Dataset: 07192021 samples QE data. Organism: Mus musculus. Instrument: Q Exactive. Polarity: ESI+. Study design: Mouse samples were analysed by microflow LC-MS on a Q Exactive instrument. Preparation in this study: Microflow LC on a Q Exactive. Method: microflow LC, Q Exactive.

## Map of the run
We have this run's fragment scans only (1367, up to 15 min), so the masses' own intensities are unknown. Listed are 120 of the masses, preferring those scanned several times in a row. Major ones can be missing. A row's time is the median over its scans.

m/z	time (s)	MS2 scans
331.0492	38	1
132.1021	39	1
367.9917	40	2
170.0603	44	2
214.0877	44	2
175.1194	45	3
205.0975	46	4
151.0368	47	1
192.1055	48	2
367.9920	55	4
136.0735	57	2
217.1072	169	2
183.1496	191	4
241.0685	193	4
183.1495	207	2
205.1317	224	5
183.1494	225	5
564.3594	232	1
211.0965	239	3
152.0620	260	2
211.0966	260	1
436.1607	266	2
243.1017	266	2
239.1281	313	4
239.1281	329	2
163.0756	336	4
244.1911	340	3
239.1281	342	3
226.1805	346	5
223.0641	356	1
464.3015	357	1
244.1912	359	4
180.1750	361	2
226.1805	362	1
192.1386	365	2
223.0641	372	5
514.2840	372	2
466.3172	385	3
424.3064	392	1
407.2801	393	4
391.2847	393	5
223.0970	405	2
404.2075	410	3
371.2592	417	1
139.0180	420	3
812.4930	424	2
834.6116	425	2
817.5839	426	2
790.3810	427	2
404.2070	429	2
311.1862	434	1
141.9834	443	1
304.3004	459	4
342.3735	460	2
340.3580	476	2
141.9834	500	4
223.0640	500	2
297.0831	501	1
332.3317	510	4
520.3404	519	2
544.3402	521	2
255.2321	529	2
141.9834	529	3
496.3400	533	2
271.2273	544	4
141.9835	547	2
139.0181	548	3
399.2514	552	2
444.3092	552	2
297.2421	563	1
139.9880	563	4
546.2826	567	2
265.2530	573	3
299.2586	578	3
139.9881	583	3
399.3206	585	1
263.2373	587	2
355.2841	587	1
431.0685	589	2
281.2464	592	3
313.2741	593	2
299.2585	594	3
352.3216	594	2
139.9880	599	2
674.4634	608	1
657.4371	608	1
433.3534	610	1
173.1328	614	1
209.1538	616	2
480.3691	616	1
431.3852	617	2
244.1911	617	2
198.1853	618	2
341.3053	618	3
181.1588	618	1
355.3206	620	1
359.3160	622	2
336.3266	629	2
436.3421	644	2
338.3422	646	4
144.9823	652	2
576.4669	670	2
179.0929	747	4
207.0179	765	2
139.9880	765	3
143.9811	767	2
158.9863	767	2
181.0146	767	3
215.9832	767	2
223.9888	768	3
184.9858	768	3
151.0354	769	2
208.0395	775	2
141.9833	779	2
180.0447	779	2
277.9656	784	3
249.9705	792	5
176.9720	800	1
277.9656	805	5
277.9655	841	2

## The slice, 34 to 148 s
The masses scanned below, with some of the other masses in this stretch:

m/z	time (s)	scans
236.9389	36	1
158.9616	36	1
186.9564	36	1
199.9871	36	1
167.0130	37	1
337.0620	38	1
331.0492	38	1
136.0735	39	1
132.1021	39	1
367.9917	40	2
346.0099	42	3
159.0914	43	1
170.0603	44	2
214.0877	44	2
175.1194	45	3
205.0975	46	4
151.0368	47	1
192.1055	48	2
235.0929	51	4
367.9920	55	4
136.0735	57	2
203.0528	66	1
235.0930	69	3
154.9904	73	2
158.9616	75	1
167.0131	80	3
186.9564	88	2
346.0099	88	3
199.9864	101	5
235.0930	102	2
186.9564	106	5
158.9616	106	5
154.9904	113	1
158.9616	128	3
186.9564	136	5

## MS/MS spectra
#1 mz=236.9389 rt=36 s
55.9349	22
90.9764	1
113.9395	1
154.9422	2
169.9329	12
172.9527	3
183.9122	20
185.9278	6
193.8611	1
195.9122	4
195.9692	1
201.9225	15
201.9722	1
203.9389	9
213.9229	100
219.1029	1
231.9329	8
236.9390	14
Likely inorganic or metal-containing ion. (p = 0.80)

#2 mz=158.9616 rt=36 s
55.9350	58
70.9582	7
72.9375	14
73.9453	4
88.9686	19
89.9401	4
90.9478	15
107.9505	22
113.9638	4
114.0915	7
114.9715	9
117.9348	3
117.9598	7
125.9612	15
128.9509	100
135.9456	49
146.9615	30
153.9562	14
Likely salt cluster ion. (p = 0.80)

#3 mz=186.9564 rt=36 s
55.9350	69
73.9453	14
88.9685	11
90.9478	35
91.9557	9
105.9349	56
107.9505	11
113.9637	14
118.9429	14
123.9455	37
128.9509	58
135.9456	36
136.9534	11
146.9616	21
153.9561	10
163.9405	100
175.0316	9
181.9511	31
Likely inorganic or metal-containing ion. (p = 0.80)

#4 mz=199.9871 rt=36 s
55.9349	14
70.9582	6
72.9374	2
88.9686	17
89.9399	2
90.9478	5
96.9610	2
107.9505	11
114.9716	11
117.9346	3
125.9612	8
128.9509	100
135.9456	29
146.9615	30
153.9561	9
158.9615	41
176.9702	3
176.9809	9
Likely inorganic or metal-containing ion. (p = 0.80)

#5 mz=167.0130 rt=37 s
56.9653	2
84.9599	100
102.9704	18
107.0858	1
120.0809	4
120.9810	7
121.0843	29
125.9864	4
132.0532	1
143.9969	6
Probably not a sample metabolite as such: calcium adduct ion, CaC5H7N2O2+. This scan alone may not settle the call. (p = 0.87)

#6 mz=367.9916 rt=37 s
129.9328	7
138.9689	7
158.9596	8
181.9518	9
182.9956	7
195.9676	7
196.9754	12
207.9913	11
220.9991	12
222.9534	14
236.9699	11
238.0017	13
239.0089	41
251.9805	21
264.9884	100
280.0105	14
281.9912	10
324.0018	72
Likely metal adduct ion. (p = 0.78)

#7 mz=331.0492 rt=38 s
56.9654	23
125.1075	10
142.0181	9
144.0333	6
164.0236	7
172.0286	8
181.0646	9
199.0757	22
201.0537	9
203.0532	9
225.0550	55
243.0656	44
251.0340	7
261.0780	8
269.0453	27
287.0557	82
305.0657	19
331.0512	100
Probably not a sample metabolite as such: calcium adduct ion, CaC15H15O6+. (p = 0.77)

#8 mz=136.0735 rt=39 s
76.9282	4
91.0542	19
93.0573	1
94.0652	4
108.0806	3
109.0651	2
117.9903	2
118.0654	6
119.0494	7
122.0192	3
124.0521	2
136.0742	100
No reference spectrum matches. No confident formula.

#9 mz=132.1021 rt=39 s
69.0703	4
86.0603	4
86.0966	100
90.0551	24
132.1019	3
Tentatively Leucine, CC(C)CC(N)C(=O)O or a related isomer (C6H13NO2, [M+H]+). (p = 0.56). Class: Carboxylic acids and derivatives.
Fragment ions: 86.0966: C5H12N+ (CH2O2 lost) | 90.0551: C3H8NO2+ (C3H6 lost) | 132.1019: C6H14NO2+ precursor

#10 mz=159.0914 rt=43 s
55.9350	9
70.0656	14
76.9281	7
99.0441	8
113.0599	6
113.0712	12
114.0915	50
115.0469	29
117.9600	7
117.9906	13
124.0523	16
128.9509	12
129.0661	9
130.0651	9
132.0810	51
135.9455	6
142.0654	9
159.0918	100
Tentative composition C10H11N2+.

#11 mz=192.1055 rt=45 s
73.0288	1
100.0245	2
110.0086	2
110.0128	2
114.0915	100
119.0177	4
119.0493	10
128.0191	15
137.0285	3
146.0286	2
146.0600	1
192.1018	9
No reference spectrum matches. Tentative formulas, best first: C8H18NO2S+ 0.38.

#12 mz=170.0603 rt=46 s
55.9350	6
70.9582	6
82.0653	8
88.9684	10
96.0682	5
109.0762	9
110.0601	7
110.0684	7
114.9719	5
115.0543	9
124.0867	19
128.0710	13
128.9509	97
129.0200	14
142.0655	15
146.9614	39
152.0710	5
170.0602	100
Composition C11H8NO+; not identified further. This scan alone may not settle the call. Some main peaks are unassigned, so the spectrum may be mixed.

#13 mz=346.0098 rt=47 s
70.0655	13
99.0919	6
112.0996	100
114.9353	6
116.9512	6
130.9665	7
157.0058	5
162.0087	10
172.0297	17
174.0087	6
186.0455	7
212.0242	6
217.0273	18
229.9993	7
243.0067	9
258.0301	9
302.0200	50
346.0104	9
Probably not a sample metabolite as such: iron adduct ion, FeC10H14N2O8+. This scan alone may not settle the call. (p = 0.70)

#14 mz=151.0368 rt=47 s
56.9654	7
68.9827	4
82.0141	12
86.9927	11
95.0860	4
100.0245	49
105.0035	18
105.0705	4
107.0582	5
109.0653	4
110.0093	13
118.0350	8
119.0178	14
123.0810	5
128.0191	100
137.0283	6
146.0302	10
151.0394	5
Probably not a sample metabolite as such: magnesium adduct ion, MgC8H8Na+. (p = 0.53)

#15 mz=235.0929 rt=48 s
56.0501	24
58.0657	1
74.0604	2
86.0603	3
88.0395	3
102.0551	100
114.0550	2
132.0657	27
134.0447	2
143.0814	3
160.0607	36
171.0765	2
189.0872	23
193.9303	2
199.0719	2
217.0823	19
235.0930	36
[M+H]+ of C8H14N2O6, probably Ethylenediaminetriacetic acid, O=C(O)CNCCN(CC(=O)O)CC(=O)O. (p = 0.71). Class: Carboxylic acids and derivatives.
Ranked candidates for C8H14N2O6 [M+H]+: Ethylenediaminetriacetic acid, O=C(O)CNCCN(CC(=O)O)CC(=O)O: 71% | other: 29%
Fragment ions: 56.0501: C3H6N+ (C5H9NO6 lost) | 102.0551: C4H8NO2+ from *CCNCC(=O)O | 132.0657: C5H10NO3+ (C3H5NO3 lost) | 160.0607: C6H10NO4+ from *CCN(CC(=O)O)CC(=O)O | 189.0872: C7H13N2O4+ (CH2O2 lost) | 217.0823: C8H13N2O5+ (H2O lost) | 235.0930: C8H15N2O6+ precursor

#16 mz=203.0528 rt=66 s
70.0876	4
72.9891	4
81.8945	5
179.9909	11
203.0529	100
Tentative composition C6H12NaO6+.

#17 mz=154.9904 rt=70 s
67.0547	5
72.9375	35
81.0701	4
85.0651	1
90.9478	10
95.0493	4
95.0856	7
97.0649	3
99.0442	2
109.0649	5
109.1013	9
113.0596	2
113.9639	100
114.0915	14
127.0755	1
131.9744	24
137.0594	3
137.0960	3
Probably not a sample metabolite as such: iron adduct ion, FeC4H7N2O+. (p = 0.96)

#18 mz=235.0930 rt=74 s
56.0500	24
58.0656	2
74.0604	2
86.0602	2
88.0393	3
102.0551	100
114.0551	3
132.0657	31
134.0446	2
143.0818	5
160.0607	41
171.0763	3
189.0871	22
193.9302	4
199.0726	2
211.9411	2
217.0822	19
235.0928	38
[M+H]+ of C8H14N2O6, probably Ethylenediaminetriacetic acid, O=C(O)CNCCN(CC(=O)O)CC(=O)O. (p = 0.71). Class: Carboxylic acids and derivatives.
Ranked candidates for C8H14N2O6 [M+H]+: Ethylenediaminetriacetic acid, O=C(O)CNCCN(CC(=O)O)CC(=O)O: 71% | other: 29%
Fragment ions: 56.0500: C3H6N+ (C5H9NO6 lost) | 102.0551: C4H8NO2+ from *CCNCC(=O)O | 132.0657: C5H10NO3+ (C3H5NO3 lost) | 143.0818: C6H11N2O2+ (C2H4O4 lost) | 160.0607: C6H10NO4+ from *CCN(CC(=O)O)CC(=O)O | 189.0871: C7H13N2O4+ (CH2O2 lost) | 217.0822: C8H13N2O5+ (H2O lost) | 235.0928: C8H15N2O6+ precursor

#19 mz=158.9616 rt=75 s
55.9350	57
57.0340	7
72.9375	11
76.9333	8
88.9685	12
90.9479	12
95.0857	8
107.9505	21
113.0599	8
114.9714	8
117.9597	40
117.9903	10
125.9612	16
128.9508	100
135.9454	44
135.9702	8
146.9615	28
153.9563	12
Likely salt cluster ion. (p = 0.80)

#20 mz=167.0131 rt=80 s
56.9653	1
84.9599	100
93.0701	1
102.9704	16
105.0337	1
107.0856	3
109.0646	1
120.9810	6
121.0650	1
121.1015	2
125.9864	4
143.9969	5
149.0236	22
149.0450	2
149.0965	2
Probably not a sample metabolite as such: calcium adduct ion, CaC5H7N2O2+. This scan alone may not settle the call. (p = 0.87)

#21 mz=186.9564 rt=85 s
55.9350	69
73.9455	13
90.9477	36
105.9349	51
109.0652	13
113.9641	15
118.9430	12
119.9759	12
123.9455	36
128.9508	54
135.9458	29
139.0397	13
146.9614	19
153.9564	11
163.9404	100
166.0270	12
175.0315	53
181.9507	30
Likely inorganic or metal-containing ion. (p = 0.80)

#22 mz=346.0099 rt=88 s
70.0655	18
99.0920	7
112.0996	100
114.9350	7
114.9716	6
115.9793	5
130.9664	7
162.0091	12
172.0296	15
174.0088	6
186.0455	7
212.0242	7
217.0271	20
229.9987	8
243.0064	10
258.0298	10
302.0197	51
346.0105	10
Probably not a sample metabolite as such: iron adduct ion, FeC10H14N2O8+. This scan alone may not settle the call. (p = 0.70)

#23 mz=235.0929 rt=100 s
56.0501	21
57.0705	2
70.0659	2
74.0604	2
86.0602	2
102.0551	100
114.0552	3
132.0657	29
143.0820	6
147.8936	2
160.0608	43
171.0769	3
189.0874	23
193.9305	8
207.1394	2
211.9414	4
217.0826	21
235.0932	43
[M+H]+ of C8H14N2O6, probably Ethylenediaminetriacetic acid, O=C(O)CNCCN(CC(=O)O)CC(=O)O. (p = 0.71). Class: Carboxylic acids and derivatives.
Ranked candidates for C8H14N2O6 [M+H]+: Ethylenediaminetriacetic acid, O=C(O)CNCCN(CC(=O)O)CC(=O)O: 71% | other: 29%
Fragment ions: 56.0501: C3H6N+ (C5H9NO6 lost) | 102.0551: C4H8NO2+ from *CCNCC(=O)O | 132.0657: C5H10NO3+ (C3H5NO3 lost) | 143.0820: C6H11N2O2+ (C2H4O4 lost) | 160.0608: C6H10NO4+ from *CCN(CC(=O)O)CC(=O)O | 189.0874: C7H13N2O4+ (CH2O2 lost) | 217.0826: C8H13N2O5+ (H2O lost) | 235.0932: C8H15N2O6+ precursor

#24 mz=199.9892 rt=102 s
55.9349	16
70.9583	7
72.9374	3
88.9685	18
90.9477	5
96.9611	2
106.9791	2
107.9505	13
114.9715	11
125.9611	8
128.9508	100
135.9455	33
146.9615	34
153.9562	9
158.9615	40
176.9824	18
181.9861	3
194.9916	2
Likely inorganic or metal-containing ion. (p = 0.80)

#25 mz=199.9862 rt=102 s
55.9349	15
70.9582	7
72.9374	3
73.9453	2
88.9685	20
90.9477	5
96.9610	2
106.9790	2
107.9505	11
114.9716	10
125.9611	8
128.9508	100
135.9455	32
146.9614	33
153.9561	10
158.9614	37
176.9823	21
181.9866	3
Likely inorganic or metal-containing ion. (p = 0.80)

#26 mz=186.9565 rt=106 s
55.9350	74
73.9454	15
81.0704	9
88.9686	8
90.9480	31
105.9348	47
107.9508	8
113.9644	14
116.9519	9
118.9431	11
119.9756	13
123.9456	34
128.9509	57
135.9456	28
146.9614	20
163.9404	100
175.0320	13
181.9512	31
Likely inorganic or metal-containing ion. (p = 0.80)

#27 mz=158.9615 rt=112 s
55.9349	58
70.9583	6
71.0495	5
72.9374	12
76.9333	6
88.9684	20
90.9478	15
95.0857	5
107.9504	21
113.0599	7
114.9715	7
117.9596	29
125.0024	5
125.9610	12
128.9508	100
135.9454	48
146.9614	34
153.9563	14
Likely salt cluster ion. (p = 0.80)

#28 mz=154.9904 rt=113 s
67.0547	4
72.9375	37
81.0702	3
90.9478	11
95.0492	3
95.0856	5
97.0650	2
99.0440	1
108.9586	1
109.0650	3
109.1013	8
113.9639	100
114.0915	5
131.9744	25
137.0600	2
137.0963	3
Likely inorganic or metal-containing ion. (p = 0.80)

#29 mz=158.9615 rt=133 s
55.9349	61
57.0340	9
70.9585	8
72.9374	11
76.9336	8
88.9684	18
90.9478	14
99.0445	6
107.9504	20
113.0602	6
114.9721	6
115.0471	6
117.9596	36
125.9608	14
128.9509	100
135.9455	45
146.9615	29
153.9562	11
Likely salt cluster ion. (p = 0.80)

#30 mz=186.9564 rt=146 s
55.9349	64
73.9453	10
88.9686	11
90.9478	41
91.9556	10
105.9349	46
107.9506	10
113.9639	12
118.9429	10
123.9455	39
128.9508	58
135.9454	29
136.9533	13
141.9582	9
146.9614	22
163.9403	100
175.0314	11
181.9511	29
Likely inorganic or metal-containing ion. (p = 0.80)

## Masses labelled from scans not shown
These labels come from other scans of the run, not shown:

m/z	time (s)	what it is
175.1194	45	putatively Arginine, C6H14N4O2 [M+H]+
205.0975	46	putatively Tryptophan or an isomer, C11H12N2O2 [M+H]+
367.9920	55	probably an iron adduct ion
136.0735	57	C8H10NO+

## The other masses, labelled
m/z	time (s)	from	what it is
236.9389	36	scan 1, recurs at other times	probably an inorganic or metal-containing ion (perhaps background, or a peak's tail)
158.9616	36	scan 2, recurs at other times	probably a salt cluster ion (perhaps background, or a peak's tail)
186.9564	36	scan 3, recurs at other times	probably an inorganic or metal-containing ion (perhaps background, or a peak's tail)
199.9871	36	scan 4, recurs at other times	probably an inorganic or metal-containing ion (perhaps background, or a peak's tail)
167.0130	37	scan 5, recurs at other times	probably a calcium adduct ion (perhaps background, or a peak's tail)
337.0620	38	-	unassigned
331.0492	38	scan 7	probably a calcium adduct ion
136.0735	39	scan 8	unassigned
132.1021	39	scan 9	tentatively Leucine or an isomer, C6H13NO2 [M+H]+
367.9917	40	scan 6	probably a metal adduct ion
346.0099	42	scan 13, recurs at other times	probably an iron adduct ion (perhaps background, or a peak's tail)
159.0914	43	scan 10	tentatively C10H11N2+
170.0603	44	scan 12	probably C11H8NO+ (the spectrum may be mixed)
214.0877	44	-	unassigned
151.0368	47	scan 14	probably a magnesium adduct ion
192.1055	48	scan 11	unassigned
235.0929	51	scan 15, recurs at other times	likely Ethylenediaminetriacetic acid, C8H14N2O6 [M+H]+ (perhaps background, or a peak's tail)
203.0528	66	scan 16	tentatively C6H12NaO6+
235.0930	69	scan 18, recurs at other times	likely Ethylenediaminetriacetic acid, C8H14N2O6 [M+H]+ (perhaps background, or a peak's tail)
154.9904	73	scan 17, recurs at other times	probably an iron adduct ion (perhaps background, or a peak's tail)
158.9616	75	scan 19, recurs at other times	probably a salt cluster ion (perhaps background, or a peak's tail)
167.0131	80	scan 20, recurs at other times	probably a calcium adduct ion (perhaps background, or a peak's tail)
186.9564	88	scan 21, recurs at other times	probably an inorganic or metal-containing ion (perhaps background, or a peak's tail)
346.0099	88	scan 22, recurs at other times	probably an iron adduct ion (perhaps background, or a peak's tail)
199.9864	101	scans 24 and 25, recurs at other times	probably an inorganic or metal-containing ion (perhaps background, or a peak's tail)
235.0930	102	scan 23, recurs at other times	likely Ethylenediaminetriacetic acid, C8H14N2O6 [M+H]+ (perhaps background, or a peak's tail)
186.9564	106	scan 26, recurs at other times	probably an inorganic or metal-containing ion (perhaps background, or a peak's tail)
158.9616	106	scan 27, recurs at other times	probably a salt cluster ion (perhaps background, or a peak's tail)
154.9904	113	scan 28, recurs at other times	probably an inorganic or metal-containing ion (perhaps background, or a peak's tail)
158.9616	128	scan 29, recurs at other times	probably a salt cluster ion (perhaps background, or a peak's tail)
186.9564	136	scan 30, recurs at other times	probably an inorganic or metal-containing ion (perhaps background, or a peak's tail)